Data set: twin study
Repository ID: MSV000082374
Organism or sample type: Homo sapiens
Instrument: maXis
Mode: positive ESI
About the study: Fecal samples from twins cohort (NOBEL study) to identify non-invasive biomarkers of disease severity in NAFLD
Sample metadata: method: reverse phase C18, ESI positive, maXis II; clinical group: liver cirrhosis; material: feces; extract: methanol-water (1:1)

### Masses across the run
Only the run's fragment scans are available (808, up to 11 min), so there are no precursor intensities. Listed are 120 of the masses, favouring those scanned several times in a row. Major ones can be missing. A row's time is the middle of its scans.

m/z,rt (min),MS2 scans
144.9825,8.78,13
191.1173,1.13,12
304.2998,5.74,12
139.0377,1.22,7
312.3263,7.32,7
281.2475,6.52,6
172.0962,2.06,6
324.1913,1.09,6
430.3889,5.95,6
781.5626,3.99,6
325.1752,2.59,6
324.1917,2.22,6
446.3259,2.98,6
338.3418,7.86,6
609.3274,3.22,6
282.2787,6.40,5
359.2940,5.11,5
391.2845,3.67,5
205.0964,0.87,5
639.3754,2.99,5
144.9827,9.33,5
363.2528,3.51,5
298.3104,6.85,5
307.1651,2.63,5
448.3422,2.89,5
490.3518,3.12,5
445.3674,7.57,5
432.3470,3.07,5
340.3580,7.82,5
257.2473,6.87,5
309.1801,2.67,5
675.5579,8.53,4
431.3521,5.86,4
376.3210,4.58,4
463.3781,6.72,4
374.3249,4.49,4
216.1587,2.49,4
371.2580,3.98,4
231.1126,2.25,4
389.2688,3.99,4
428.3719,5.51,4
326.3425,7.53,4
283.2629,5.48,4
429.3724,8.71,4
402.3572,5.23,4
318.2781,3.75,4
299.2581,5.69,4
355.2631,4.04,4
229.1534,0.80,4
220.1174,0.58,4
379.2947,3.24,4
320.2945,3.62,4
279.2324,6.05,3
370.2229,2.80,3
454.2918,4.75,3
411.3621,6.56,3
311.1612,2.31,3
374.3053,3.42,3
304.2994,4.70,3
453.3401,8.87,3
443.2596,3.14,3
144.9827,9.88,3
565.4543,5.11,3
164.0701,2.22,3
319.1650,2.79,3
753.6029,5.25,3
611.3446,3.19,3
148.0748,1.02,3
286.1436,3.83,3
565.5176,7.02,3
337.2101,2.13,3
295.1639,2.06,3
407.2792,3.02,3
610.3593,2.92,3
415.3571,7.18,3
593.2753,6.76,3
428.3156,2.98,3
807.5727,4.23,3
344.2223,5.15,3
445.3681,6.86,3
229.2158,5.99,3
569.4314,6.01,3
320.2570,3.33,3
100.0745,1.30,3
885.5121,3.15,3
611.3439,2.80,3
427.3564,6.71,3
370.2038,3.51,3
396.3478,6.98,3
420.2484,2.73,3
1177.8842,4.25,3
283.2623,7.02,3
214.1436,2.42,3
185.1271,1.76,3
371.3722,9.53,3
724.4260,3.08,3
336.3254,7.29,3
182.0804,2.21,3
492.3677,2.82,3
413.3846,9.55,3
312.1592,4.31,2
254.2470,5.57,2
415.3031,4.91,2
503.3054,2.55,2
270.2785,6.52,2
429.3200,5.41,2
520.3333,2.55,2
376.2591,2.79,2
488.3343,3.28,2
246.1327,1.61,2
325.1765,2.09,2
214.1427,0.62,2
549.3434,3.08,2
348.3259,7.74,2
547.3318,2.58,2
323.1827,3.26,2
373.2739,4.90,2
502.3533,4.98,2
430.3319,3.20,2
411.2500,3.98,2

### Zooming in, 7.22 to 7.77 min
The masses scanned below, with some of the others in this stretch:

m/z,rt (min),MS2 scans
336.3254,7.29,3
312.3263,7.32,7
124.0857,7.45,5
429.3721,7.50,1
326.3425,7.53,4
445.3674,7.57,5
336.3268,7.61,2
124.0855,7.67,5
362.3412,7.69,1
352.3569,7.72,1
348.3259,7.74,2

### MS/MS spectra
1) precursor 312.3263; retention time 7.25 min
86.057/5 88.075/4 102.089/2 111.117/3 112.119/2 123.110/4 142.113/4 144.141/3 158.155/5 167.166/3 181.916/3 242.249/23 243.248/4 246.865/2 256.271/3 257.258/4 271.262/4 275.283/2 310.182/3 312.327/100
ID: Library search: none. No confident formula. Small ions: 111.117 C8H15+, 88.075 C4H10NO+.

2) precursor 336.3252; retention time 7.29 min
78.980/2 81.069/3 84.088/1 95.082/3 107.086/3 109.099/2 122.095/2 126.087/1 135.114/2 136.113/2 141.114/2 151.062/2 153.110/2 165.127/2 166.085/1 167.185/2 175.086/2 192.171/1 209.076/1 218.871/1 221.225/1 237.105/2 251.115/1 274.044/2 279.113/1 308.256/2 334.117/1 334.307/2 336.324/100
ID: Ion formula probably C22H42NO+. A better scan would help confirm this.

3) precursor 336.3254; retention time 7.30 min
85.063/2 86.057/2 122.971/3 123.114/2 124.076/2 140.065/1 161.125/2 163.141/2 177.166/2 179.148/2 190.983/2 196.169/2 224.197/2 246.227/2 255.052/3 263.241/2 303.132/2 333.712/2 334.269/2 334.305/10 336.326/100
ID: Ion formula probably C22H42NO+. A better scan would help confirm this.

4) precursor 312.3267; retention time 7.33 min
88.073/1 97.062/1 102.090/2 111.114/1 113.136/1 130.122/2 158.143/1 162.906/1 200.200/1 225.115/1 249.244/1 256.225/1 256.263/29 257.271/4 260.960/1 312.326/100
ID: Tentatively N-ethyloctadecanamide, CCCCCCCCCCCCCCCCCC(=O)NCC or a related isomer (C20H41NO, [M+H]+).
Annotated peaks: 102.090 = C5H12NO+; 130.122 = C7H16NO+; 200.200 = C12H26NO+; 256.263 = C16H34NO+ (C4H8 lost); 312.326 = precursor

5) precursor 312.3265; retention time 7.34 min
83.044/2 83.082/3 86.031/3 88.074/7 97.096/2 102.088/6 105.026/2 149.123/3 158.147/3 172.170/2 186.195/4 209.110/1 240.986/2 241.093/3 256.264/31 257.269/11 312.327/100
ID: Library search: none. No confident formula. Mass differences fit C4H8 to 256.264. Small ions: 172.170 C10H22NO+, 88.074 C4H10NO+.

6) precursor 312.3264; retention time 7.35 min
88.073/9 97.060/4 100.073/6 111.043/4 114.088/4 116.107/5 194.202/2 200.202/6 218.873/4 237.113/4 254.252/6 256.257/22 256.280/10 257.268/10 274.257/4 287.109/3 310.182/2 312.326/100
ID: Composition C20H42NO+; not identified further. A better scan would help confirm this.

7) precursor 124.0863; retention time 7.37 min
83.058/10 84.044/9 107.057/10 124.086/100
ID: Composition C6H10N3+; not identified further. A better scan would help confirm this.

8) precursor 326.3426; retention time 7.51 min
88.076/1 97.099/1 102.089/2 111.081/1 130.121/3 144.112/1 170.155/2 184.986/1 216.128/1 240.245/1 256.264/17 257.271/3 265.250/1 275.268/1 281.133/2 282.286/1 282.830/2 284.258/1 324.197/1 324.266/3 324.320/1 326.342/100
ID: Tentatively amylamine-C16:0, CCCCCCCCCCCCCCCC(=O)NCCCCC or a related isomer (C21H43NO, [M+H]+).
Annotated peaks: 88.076 = C4H10NO+; 111.081 = C7H11O+; 130.121 = C7H16NO+; 256.264 = C16H34NO+ (C5H10 lost); 326.342 = precursor
Possible structures for C21H43NO [M+H]+ (probability): amylamine-C16:0, CCCCCCCCCCCCCCCC(=O)NCCCCC: 13%; not listed: 87%

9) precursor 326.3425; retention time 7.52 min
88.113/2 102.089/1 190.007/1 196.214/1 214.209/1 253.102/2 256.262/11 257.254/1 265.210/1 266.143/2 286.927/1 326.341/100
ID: Likely formula C21H43NO ([M+H]+, ion C21H44NO+).
Annotated peaks: 256.262 = C16H34NO+ (C5H10 lost); 326.341 = precursor
Possible structures for C21H43NO [M+H]+ (probability): N-(3-methylbutyl)hexadecanamide, CCCCCCCCCCCCCCCC(=O)NCCC(C)C: 17%; amylamine-C16:0, CCCCCCCCCCCCCCCC(=O)NCCCCC: 9%; N-pentan-3-ylhexadecanamide, CCCCCCCCCCCCCCCC(=O)NC(CC)CC: 5%; not listed: 69%

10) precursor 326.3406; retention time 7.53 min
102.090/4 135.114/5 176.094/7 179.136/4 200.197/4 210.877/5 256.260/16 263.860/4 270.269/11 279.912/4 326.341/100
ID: Likely formula C21H43NO ([M+H]+, ion C21H44NO+).

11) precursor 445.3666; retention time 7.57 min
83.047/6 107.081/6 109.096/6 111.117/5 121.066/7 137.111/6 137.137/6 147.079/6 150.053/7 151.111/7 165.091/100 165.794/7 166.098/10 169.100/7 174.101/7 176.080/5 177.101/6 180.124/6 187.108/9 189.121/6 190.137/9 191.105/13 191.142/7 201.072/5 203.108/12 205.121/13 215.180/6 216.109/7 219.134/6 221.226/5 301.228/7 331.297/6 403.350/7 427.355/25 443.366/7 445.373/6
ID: Ion formula probably C29H49O3+.
Annotated peaks: 111.117 = C8H15+; 147.079 = C10H11O+; 151.111 = C10H15O+; 165.091 = C10H13O2+; 169.100 = C13H13+; 191.105 = C12H15O2+; 191.142 = C13H19O+; 205.121 = C13H17O2+; 215.180 = C16H23+; 221.226 = C16H29+; 331.297 = C23H39O+; 427.355 = C29H47O2+ (H2O lost)

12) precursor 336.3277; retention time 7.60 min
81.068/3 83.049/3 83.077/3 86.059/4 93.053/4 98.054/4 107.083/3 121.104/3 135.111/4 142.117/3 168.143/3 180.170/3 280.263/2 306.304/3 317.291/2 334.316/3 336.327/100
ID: Composition C22H42NO+; not identified further. A better scan would help confirm this.

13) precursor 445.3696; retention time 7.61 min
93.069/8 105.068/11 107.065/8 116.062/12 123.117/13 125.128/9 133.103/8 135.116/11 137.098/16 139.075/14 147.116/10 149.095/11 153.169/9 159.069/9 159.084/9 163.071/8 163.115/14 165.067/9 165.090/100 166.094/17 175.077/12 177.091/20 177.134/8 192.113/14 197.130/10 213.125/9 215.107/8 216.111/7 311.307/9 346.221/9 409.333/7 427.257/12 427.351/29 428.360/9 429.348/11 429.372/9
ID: Ion formula probably C29H49O3+.
Annotated peaks: 93.069 = C7H9+; 105.068 = C8H9+; 123.117 = C9H15+; 135.116 = C10H15+; 139.075 = C8H11O2+; 147.116 = C11H15+; 149.095 = C10H13O+; 165.090 = C10H13O2+; 177.091 = C11H13O2+; 197.130 = C15H17+; 213.125 = C15H17O+; 427.351 = C29H47O2+ (H2O lost)

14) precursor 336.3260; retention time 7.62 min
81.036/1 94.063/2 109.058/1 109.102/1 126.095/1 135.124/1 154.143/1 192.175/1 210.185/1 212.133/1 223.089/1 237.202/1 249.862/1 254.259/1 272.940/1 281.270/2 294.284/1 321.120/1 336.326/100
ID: Ion formula probably C22H42NO+. A better scan would help confirm this.

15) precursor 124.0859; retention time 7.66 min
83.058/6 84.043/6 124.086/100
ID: Composition C6H10N3+; not identified further. A better scan would help confirm this.

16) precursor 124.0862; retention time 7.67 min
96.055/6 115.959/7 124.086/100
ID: Ion formula probably C6H10N3+. A better scan would help confirm this.

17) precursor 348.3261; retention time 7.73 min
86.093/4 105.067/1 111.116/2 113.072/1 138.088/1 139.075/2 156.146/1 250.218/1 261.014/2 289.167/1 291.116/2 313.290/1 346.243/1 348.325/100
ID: Composition C23H42NO+; not identified further. A better scan would help confirm this.

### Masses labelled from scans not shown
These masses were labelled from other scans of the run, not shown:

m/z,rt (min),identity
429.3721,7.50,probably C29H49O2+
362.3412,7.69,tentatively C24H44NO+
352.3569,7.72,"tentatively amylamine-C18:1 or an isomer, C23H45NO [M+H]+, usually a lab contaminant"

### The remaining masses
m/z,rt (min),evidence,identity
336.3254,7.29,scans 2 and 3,tentatively C22H42NO+
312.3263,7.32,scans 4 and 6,"tentatively N-ethyloctadecanamide or an isomer, C20H41NO [M+H]+, usually a lab contaminant"
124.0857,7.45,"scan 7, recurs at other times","probably C6H10N3+ (perhaps background, or a peak's tail)"
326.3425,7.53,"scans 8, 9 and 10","tentatively amylamine-C16:0 or an isomer, C21H43NO [M+H]+, usually a lab contaminant"
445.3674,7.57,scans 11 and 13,tentatively C29H49O3+
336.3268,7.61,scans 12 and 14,probably C22H42NO+
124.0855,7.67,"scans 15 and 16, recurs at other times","probably C6H10N3+ (perhaps background, or a peak's tail)"
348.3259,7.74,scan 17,probably C23H42NO+